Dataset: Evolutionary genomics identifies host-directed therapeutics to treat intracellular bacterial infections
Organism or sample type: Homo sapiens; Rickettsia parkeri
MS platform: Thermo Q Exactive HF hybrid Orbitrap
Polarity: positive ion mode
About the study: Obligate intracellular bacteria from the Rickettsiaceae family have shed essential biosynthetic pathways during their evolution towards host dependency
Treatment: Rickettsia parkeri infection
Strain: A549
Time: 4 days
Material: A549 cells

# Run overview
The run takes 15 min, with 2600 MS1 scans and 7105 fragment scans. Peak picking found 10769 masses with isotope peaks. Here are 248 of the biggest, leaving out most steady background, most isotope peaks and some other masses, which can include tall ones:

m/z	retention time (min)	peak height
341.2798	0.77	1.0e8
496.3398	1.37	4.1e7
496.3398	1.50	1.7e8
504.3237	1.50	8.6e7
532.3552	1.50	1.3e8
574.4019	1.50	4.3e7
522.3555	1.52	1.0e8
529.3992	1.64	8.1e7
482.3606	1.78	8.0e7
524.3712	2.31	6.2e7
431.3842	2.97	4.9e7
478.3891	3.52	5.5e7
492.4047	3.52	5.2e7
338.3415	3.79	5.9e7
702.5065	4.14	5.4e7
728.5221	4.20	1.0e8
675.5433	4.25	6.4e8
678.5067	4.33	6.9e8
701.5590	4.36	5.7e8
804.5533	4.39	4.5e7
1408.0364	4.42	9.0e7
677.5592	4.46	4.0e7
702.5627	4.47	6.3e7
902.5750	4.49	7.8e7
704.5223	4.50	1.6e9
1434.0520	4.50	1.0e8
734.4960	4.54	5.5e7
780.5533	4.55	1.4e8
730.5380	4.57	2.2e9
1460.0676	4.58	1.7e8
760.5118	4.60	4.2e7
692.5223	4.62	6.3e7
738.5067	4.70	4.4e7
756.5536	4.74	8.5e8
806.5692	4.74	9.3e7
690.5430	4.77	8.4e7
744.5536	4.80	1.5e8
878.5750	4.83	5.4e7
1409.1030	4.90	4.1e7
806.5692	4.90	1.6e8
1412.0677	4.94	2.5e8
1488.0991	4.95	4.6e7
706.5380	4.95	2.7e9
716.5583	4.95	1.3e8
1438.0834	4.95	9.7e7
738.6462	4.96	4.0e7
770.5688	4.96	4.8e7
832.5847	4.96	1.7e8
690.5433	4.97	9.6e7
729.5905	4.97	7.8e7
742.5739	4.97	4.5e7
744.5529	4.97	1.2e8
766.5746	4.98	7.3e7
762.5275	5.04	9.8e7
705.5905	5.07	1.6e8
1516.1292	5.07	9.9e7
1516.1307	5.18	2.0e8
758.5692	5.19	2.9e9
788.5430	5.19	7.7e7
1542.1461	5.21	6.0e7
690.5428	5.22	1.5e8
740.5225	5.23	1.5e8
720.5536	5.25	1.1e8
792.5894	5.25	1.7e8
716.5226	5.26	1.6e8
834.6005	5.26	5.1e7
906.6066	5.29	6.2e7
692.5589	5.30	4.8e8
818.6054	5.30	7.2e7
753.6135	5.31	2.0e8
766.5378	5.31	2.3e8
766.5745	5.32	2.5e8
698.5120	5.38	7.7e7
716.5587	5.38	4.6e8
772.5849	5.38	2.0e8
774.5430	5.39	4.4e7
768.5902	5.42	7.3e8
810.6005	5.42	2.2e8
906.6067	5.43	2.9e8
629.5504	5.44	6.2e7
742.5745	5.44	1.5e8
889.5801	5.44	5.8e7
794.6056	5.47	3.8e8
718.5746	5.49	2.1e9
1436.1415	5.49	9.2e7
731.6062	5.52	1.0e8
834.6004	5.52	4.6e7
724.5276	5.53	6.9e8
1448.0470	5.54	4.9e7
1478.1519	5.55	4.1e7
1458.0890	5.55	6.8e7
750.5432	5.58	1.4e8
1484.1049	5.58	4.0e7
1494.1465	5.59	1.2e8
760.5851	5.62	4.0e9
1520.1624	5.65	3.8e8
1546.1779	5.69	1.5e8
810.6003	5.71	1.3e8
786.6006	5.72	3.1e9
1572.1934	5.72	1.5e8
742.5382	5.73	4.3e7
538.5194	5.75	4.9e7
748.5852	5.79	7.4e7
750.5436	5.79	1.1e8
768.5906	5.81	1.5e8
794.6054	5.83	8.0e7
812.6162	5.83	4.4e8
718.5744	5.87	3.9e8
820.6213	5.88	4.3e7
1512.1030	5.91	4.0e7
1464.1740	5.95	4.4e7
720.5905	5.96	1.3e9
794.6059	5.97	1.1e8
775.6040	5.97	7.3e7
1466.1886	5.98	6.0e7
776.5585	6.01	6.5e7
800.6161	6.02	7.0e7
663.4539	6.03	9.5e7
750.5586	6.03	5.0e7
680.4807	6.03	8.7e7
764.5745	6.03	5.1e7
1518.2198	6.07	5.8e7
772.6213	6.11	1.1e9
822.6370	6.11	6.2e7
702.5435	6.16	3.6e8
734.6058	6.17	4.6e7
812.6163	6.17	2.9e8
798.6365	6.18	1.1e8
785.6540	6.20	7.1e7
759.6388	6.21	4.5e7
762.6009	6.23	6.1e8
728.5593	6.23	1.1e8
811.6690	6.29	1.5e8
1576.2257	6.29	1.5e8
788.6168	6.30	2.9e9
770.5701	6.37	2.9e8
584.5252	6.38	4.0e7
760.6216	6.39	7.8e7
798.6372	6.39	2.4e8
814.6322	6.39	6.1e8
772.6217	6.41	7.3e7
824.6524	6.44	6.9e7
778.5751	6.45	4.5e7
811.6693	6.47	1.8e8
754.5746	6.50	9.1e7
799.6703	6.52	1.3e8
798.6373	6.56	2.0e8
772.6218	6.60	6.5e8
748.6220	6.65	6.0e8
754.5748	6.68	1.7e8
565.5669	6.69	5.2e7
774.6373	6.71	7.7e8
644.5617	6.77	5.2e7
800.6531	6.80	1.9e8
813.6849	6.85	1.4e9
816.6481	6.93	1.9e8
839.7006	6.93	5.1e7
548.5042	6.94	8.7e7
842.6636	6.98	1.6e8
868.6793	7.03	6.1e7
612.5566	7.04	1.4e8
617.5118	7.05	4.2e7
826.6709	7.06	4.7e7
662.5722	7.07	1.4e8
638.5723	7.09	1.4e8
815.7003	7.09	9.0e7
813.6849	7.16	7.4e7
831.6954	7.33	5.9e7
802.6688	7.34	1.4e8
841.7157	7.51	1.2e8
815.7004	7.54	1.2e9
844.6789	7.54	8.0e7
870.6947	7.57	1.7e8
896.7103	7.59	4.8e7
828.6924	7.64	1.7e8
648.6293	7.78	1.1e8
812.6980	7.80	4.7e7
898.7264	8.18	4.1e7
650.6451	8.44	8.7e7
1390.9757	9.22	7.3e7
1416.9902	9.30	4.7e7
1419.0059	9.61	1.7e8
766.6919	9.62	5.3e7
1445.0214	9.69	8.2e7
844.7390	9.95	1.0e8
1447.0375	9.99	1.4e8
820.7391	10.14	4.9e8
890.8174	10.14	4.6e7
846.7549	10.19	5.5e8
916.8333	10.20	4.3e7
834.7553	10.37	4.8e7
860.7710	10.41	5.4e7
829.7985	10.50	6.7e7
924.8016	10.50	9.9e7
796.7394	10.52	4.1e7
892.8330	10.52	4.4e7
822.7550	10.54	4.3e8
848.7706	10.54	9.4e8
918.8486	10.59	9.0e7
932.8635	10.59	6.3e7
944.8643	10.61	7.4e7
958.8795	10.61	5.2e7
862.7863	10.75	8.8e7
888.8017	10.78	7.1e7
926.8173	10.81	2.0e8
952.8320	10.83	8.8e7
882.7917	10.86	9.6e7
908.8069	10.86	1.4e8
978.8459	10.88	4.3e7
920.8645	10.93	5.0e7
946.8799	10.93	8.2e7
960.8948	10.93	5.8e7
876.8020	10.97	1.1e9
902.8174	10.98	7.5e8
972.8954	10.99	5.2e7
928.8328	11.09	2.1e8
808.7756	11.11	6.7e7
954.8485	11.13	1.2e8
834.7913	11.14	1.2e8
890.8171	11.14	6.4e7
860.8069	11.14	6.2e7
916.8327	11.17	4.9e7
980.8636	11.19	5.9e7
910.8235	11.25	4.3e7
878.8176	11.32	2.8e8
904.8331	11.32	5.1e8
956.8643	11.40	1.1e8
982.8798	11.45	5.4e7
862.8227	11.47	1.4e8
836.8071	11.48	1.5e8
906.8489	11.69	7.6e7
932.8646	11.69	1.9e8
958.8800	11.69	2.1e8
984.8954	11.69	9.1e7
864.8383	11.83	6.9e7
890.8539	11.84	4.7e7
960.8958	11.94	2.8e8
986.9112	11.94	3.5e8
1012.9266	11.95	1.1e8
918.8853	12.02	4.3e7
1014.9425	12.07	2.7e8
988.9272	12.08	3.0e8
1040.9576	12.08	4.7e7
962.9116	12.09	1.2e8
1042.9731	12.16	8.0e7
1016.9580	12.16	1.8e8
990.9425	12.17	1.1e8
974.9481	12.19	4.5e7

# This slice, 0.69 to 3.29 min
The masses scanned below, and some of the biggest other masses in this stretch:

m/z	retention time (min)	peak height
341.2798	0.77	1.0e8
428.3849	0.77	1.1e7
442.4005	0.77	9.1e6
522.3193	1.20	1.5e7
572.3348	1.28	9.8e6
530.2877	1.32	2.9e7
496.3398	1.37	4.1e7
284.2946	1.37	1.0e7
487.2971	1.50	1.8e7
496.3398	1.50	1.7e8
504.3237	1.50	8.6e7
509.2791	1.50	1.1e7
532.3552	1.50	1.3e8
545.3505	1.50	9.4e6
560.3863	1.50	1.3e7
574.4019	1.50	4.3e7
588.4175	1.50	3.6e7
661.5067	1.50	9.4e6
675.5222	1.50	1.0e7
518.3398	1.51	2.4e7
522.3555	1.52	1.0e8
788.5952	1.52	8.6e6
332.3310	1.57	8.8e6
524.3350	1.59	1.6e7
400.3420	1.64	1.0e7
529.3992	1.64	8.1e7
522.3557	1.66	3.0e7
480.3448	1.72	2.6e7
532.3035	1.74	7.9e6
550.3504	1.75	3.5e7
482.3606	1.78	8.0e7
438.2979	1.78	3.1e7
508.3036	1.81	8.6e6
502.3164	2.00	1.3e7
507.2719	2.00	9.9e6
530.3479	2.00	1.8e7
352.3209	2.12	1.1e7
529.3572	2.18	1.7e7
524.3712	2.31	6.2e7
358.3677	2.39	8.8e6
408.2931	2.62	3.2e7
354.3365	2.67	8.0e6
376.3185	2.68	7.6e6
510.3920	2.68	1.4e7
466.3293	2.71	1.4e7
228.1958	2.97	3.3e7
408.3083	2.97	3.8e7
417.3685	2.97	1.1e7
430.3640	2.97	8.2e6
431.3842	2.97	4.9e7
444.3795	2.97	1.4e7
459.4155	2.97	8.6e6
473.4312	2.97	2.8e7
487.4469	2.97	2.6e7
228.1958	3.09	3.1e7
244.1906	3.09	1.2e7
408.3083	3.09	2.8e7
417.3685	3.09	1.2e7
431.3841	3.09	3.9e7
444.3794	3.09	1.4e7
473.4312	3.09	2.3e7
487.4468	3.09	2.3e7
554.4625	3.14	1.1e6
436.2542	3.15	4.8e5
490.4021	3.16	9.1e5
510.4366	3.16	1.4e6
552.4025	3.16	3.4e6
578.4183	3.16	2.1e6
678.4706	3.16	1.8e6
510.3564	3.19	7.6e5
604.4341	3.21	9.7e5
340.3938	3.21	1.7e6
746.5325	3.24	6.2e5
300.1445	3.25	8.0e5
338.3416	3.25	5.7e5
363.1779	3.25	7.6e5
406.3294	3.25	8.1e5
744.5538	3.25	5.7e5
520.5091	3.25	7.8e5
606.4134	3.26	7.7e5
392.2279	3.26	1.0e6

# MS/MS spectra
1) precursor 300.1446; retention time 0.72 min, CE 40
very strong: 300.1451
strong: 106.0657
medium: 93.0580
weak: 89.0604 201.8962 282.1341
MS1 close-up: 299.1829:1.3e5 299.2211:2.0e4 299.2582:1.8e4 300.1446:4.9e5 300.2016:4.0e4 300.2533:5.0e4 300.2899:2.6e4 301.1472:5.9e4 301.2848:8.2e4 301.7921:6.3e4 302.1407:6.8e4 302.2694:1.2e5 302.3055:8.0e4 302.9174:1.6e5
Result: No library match. Ranked ion formulas (unconfirmed): C14H22NO6+ 0.89. The first would be C14H21NO6 as [M+H]+. Under C14H22NO6+: peaks explained: 106.0657 C7H8N+, 89.0604 C4H9O2+.

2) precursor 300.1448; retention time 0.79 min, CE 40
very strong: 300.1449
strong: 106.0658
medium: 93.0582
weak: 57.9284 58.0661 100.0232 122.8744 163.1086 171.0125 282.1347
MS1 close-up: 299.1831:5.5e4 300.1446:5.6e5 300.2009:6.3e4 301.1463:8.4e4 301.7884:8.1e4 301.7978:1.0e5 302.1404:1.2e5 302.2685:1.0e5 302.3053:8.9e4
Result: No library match. Ranked ion formulas (unconfirmed): C14H22NO6+ 0.77. The first would be C14H21NO6 as [M+H]+. Under C14H22NO6+: fragment formulas: 282.1347 C14H20NO5+, 106.0658 C7H8N+.

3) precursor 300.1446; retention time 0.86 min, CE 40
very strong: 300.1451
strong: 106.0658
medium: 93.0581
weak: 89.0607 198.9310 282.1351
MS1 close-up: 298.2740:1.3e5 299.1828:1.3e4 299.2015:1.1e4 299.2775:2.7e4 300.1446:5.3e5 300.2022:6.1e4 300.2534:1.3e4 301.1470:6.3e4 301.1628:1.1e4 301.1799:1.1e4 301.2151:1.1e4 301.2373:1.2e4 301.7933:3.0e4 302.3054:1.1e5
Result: Peaks explained: 282.1351 C14H20NO5+, 106.0658 C7H8N+, 89.0607 C4H9O2+. Level 4: C14H21NO6 | [M+H]+.

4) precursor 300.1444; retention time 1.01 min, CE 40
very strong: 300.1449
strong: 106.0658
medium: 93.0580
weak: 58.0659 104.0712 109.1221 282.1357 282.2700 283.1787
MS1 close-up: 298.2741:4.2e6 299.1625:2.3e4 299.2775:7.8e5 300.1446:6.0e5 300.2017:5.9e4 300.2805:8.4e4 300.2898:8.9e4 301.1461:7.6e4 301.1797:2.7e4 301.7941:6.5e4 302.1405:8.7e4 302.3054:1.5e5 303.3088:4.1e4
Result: Ion C14H22NO6+; neutral C14H21NO6, RDBE 5; structure open.

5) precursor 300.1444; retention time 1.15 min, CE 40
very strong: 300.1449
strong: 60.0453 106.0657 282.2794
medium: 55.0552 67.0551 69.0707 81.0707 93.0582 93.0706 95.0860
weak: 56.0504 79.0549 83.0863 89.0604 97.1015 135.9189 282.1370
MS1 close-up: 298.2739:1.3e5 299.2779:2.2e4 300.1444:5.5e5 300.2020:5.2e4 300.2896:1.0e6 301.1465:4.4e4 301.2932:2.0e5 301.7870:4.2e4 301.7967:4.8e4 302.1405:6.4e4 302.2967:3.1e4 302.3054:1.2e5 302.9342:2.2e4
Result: C14H22NO6+; most likely C14H21NO6 as [M+H]+. No structure assigned. The call may need more than this one scan. Confidence 0.70. The spectrum may be mixed.
Ranked candidates for C14H21NO6 [M+H]+:
OCC1OC(O)(CNCCc2ccc(O)cc2)C(O)C1O (in silico): 5%
O=C(CNCCc1ccc(O)cc1)C(O)C(O)C(O)CO (in silico): 5%
none of these: 90%

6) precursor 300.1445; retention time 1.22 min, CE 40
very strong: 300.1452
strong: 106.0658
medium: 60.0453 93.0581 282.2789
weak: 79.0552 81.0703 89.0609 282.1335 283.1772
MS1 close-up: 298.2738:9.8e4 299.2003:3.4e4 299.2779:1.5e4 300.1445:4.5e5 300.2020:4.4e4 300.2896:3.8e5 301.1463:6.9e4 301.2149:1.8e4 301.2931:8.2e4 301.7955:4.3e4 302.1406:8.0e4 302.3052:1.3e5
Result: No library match. No formula scored well. Small ions: 106.0658 C7H8N+, 81.0703 C6H9+, 79.0552 C6H7+, 60.0453 C2H6NO+.

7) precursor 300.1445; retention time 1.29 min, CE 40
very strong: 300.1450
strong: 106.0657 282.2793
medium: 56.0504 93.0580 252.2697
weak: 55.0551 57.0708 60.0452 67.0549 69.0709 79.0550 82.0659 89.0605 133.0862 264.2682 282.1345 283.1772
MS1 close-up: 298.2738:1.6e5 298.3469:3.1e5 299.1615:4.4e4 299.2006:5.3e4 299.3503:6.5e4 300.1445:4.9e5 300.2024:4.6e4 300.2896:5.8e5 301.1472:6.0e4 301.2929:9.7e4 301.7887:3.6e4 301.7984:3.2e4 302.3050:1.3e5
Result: Ion formula probably C14H22NO6+. The call may need more than this one scan. Confidence 0.83. The spectrum may be mixed.

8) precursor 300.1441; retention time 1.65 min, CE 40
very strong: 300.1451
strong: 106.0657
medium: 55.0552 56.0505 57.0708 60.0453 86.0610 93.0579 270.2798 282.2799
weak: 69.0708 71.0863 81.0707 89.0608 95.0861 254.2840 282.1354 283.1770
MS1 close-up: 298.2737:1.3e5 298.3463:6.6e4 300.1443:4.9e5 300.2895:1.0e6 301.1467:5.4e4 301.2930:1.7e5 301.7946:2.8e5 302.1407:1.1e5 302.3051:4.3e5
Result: Ion formula probably C14H22NO6+. The call may need more than this one scan. Confidence 0.84. The spectrum may be mixed.
Ranked candidates for C14H21NO6 [M+H]+:
NCCc1ccc(OC2OC(CO)C(O)C(O)C2O)cc1 (in silico): 11%
none of these: 89%

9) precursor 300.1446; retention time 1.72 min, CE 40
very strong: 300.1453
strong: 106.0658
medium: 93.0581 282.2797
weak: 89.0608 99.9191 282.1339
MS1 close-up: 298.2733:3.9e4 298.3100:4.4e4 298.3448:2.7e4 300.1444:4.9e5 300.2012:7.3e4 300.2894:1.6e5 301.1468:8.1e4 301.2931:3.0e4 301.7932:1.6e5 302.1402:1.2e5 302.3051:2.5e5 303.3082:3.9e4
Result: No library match. Ranked ion formulas (unconfirmed): C14H22NO6+ 0.81. The first would be C14H21NO6 as [M+H]+. Under C14H22NO6+: assigned ions: 106.0658 C7H8N+, 89.0608 C4H9O2+.

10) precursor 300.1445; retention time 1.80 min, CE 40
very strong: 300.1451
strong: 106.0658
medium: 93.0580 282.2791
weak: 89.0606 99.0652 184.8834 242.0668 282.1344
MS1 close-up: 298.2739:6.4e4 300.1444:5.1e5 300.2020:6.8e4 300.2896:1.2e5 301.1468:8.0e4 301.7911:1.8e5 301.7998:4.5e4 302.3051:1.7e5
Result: Best formula C14H21NO6 as [M+H]+; not identified further.

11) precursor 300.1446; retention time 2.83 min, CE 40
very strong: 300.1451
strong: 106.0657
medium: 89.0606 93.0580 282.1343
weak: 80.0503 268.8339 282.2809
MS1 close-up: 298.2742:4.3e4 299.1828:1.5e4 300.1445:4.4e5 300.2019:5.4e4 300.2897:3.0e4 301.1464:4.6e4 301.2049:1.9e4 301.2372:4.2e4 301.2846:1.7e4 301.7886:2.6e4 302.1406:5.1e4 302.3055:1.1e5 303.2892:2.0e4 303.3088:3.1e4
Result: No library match. Ranked ion formulas (unconfirmed): C14H22NO6+ 0.88. The first would be C14H21NO6 as [M+H]+. Under C14H22NO6+: fragment formulas: 106.0657 C7H8N+, 89.0606 C4H9O2+, 80.0503 C5H6N+.

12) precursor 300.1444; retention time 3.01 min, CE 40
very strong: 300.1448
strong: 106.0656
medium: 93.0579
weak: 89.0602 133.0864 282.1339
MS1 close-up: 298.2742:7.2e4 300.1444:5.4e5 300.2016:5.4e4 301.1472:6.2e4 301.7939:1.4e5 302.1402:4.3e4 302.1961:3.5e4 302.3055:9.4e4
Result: Fragments: 133.0864 C6H13O3+, 106.0656 C7H8N+, 89.0602 C4H9O2+. Best formula C14H21NO6 as [M+H]+; not identified further.

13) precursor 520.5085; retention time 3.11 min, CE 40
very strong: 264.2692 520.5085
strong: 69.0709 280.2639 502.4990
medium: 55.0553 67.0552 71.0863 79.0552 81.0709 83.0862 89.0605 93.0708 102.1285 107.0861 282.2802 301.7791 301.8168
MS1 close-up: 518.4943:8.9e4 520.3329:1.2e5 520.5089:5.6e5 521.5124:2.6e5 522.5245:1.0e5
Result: Fragments are those of a ceramide. Mass fits Cer 18:1;O2/16:0, C34H67NO3, as [M+H-H2O]+.

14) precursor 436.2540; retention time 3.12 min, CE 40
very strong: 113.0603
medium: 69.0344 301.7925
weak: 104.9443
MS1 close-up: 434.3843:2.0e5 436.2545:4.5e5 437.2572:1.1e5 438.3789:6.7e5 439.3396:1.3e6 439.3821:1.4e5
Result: Fragment formulas: 113.0603 C6H9O2+, 69.0344 C4H5O+. C20H38NO9+; most likely C20H34O9 as [M+NH4]+. No structure assigned. Confidence 0.98. Likely class: Carboxylic acids and derivatives.
Ranked candidates for C20H34O9 [M+NH4]+:
C=C(C)C(=O)OCCOCCOCCOCCOCCOCCOC(=O)C(=C)C: 56%
none of these: 44%

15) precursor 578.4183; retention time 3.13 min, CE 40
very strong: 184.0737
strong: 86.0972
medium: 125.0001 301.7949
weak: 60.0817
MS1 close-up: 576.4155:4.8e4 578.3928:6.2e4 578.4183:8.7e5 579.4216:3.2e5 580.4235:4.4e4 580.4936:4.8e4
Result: Lipid: LPC 22:1 (C30H60NO7P, [M+H]+). Double-bond position and branching are not determined.

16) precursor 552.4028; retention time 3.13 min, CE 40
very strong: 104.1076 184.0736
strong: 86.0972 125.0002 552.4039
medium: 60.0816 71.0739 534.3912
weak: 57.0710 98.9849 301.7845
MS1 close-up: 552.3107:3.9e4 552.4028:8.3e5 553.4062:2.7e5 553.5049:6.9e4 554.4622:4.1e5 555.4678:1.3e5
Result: Assigned ions: 184.0736 C5H15NO4P+, 104.1076 C5H14NO+, 86.0972 C5H12N+. LPC 20:0, C28H58NO7P, [M+H]+; lysophosphatidylcholine by its class-specific fragments.

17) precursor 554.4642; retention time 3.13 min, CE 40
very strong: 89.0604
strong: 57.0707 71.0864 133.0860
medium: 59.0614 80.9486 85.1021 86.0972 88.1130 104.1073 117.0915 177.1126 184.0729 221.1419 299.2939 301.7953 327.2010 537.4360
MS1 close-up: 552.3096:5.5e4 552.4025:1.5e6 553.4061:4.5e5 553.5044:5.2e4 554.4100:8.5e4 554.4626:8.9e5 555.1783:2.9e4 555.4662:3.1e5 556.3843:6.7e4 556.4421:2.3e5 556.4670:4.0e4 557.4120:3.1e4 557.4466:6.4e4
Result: Assigned product ions: 71.0864 C5H11+, 57.0707 C4H9+. Tentatively CCCCCCCCCCCCCCCOCCOCCOCCOCCOCCOCCOCCO or a related isomer (C29H60O8, [M+NH4]+). Confidence 0.62.

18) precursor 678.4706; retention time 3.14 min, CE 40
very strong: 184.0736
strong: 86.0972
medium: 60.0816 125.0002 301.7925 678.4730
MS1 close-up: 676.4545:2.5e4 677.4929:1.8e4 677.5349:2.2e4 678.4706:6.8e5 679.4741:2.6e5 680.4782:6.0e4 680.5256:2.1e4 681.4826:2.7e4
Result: Assigned ions: 184.0736 C5H15NO4P+, 125.0002 C2H6O4P+, 86.0972 C5H12N+, 60.0816 C3H10N+. The ion is C35H69NO9P+. Confidence 0.98. Likely class: Glycerophospholipids.

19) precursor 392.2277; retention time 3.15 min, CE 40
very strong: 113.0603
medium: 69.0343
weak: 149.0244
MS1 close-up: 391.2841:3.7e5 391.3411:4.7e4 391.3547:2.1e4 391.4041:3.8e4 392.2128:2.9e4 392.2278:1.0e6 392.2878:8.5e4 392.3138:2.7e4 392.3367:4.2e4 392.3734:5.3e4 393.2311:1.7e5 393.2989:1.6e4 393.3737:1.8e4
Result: The ion is C18H34NO8+. Confidence 0.93.

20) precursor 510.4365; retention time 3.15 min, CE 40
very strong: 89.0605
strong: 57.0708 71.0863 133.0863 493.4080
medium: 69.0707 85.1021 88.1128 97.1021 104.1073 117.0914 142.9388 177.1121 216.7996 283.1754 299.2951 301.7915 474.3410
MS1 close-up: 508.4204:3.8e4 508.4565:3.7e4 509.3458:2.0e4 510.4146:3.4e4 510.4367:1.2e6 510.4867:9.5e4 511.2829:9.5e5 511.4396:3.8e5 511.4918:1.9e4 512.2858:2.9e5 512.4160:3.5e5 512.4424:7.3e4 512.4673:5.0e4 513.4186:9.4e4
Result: The ion is C27H60NO7+. Confidence 0.99. Likely class: Organooxygen compounds.

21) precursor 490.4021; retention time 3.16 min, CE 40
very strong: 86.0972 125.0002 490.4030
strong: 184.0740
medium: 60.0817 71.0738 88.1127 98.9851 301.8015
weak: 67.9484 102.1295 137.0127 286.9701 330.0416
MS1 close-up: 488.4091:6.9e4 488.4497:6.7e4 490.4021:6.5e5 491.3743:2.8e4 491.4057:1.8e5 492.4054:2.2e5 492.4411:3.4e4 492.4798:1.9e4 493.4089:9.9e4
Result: Assigned ions: 125.0002 C2H6O4P+, 86.0972 C5H12N+. The ion is C27H57NO4P+. Confidence 0.98. Likely class: Organonitrogen compounds.
Ranked candidates for C27H56NO4P [M+H]+:
[(Z)-docos-13-enyl] 2-(trimethylazaniumyl)ethyl phosphate, CCCCCCCCC=CCCCCCCCCCCCCOP(=O)([O-])OCC[N+](C)(C)C: 16%
none of these: 84%

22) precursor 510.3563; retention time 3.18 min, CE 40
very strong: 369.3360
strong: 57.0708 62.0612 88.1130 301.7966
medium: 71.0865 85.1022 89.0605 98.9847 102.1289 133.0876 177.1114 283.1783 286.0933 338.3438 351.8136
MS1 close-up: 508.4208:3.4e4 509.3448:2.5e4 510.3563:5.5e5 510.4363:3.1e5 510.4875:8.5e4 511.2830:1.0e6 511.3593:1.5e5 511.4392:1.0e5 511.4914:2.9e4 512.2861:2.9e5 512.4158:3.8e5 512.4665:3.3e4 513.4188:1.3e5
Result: Fragment formulas: 102.1289 C6H16N+, 88.1130 C5H14N+, 85.1022 C6H13+, 71.0865 C5H11+, 62.0612 C2H8NO+, 57.0708 C4H9+. The ion is C25H53NO7P+. Confidence 0.92. Likely class: Glycerophospholipids.

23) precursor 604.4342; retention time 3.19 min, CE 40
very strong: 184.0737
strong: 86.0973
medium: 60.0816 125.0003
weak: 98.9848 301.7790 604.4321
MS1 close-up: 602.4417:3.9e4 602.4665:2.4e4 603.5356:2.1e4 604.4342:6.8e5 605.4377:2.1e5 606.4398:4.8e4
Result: Level 3: LPC 24:2 | C32H62NO7P | [M+H]+.

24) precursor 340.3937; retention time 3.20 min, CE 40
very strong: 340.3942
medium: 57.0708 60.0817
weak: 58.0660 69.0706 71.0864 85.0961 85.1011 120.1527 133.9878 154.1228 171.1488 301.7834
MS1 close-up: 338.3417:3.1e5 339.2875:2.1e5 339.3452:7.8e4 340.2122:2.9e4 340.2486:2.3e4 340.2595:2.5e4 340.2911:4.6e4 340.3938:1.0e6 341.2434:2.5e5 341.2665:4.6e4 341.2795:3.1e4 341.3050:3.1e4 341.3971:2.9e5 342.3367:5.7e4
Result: The ion is C23H50N+. Confidence 1.00. Likely class: Organonitrogen compounds.

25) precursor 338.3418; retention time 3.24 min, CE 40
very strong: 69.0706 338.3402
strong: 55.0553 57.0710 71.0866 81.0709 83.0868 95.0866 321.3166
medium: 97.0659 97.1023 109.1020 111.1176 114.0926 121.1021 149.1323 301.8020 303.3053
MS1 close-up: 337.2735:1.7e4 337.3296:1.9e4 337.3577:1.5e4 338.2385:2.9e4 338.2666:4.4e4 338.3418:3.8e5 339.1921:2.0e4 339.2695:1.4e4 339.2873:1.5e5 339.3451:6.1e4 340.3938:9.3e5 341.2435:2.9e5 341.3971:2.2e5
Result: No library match. No formula scored well. Mass differences fit NH3 to 321.3166. Small ions: 111.1176 C8H15+, 97.0659 C6H9O+, 95.0866 C7H11+, 81.0709 C6H9+, 69.0706 C5H9+.

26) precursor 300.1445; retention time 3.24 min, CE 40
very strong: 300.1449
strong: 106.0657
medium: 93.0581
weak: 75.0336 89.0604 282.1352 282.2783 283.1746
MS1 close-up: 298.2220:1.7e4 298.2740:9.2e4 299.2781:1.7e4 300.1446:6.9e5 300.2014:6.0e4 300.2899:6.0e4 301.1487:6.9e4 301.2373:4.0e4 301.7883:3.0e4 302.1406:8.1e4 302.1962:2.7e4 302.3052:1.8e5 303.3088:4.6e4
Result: Assigned product ions: 282.1352 C14H20NO5+, 106.0657 C7H8N+, 89.0604 C4H9O2+. Level 4: C14H21NO6 | [M+H]+.

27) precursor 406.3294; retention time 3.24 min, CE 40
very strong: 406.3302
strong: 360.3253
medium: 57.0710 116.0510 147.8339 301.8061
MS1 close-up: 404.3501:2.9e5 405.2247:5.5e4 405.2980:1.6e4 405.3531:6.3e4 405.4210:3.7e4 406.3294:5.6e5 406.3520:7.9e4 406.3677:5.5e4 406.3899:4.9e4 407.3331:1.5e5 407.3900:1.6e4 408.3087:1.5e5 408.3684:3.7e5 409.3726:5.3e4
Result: Ion formula probably C23H45NNaO3+. Confidence 0.52.
Ranked candidates for C23H45NO3 [M+Na]+:
Serinolamide A, CCCCCCCCCCCCCC=CCCC(=O)N(C)C(CO)COC: 10%
none of these: 90%

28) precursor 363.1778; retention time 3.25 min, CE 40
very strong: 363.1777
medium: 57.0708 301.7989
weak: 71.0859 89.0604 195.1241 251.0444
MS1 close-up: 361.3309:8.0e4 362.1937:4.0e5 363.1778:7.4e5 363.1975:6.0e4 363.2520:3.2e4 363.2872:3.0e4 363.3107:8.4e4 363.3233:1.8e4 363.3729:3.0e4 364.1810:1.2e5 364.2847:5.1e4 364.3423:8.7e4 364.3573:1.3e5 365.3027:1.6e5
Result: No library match. No formula scored well. Small ions: 89.0604 C4H9O2+, 71.0859 C5H11+.

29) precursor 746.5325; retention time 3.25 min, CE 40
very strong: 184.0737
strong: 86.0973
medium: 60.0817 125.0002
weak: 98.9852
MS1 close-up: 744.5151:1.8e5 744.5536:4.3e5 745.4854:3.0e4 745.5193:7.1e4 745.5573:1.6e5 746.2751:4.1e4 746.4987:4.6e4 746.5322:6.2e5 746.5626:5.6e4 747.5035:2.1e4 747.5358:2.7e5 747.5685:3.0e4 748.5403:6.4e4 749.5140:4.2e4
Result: [M+H]+ of PC 32:2;O, C40H76NO9P. Confidence 0.97.

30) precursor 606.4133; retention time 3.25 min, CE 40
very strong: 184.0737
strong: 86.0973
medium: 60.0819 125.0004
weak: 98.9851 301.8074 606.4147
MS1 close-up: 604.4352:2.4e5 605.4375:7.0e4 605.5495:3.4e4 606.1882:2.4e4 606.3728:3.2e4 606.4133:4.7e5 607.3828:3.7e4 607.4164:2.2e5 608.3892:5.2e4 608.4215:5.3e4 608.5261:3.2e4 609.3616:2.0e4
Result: C31H61NO8P+; most likely C31H60NO8P as [M+H]+. No structure assigned. Confidence 0.97. Likely class: Glycerophospholipids.

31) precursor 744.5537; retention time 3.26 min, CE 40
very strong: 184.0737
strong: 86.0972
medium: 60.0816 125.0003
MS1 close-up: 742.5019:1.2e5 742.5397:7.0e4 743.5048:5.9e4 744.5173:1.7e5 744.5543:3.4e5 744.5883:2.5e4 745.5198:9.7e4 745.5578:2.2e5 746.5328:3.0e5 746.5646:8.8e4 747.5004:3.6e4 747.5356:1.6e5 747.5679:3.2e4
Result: Assigned ions: 184.0737 C5H15NO4P+, 86.0972 C5H12N+. The ion is C41H79NO8P+. Confidence 0.99. Likely class: Glycerophospholipids.

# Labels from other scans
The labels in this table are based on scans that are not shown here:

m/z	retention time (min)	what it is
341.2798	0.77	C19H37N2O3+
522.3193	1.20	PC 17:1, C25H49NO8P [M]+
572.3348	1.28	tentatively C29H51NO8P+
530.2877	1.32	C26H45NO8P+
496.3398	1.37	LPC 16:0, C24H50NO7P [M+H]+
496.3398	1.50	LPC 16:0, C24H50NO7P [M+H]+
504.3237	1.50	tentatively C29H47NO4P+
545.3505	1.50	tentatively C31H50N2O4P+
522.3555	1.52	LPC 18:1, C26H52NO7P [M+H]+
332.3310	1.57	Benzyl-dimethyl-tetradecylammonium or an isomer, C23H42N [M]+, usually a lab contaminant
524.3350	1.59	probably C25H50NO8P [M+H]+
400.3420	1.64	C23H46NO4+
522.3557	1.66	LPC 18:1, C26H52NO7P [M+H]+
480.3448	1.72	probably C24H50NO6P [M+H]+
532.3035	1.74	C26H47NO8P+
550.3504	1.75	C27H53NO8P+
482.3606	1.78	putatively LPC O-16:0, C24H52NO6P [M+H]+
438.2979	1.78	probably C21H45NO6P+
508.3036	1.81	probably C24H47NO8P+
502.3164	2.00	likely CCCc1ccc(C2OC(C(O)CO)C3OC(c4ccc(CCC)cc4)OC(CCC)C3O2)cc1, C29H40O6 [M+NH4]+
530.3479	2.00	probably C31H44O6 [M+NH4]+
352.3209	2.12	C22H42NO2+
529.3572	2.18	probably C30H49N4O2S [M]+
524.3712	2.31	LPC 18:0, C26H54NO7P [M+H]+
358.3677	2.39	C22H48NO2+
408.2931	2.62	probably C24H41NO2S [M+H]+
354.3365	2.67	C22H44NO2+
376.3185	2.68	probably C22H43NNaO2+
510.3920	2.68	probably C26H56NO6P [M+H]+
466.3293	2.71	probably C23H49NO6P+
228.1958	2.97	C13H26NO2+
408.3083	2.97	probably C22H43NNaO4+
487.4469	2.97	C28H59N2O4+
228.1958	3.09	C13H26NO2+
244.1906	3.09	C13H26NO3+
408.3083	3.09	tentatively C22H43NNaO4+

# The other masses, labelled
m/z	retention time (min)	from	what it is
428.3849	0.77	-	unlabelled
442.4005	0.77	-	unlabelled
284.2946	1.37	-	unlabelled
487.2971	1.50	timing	probably [M+H]+ of the molecule that gives 504.3237 (tentatively C29H43O4P)
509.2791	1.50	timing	probably [M+Na]+ of the molecule that gives 504.3237 (tentatively C29H43O4P)
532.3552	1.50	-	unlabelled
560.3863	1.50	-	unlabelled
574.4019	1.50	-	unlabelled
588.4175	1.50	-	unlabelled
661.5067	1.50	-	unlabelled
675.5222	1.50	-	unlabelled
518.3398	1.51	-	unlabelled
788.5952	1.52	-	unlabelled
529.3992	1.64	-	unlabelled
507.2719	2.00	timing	probably [M+Na]+ of the molecule that gives 502.3164 (C29H40O6)
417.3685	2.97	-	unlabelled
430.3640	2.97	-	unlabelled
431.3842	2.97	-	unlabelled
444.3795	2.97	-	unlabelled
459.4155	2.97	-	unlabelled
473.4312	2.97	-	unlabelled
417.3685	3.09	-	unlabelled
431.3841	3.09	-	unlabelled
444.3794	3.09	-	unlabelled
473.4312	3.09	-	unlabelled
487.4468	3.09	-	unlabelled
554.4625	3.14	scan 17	tentatively CCCCCCCCCCCCCCCOCCOCCOCCOCCOCCOCCOCCO or an isomer, C29H60O8 [M+NH4]+, usually a lab contaminant
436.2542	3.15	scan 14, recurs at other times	probably C20H34O9 [M+NH4]+ (perhaps background, or a peak's tail)
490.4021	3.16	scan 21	C27H57NO4P+
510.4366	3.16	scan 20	C27H60NO7+
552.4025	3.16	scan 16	LPC 20:0, C28H58NO7P [M+H]+
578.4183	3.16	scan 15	LPC 22:1, C30H60NO7P [M+H]+
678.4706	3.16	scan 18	C35H69NO9P+
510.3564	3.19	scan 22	C25H53NO7P+
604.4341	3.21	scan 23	LPC 24:2, C32H62NO7P [M+H]+
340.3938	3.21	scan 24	C23H50N+
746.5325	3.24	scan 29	PC 32:2;O, C40H76NO9P [M+H]+
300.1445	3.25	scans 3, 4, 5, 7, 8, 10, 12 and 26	probably C14H21NO6 [M+H]+
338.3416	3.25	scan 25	unlabelled
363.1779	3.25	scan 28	unlabelled
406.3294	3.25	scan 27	tentatively C23H45NNaO3+
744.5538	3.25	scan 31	C41H79NO8P+
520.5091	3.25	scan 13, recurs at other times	Cer 18:1;O2/16:0, C34H67NO3 [M+H-H2O]+ (perhaps background, or a peak's tail)
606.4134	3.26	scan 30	probably C31H60NO8P [M+H]+
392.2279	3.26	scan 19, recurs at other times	C18H34NO8+ (perhaps background, or a peak's tail)

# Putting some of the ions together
- At 1.50 min, 3 masses probably come from one molecule, C29H43O4P: 504.3237 [M+NH4]+, 487.2971 [M+H]+ and 509.2791 [M+Na]+.
- At 2.00 min, 2 masses probably come from one molecule, likely CCCc1ccc(C2OC(C(O)CO)C3OC(c4ccc(CCC)cc4)OC(CCC)C3O2)cc1 (C29H40O6): 502.3164 [M+NH4]+ and 507.2719 [M+Na]+.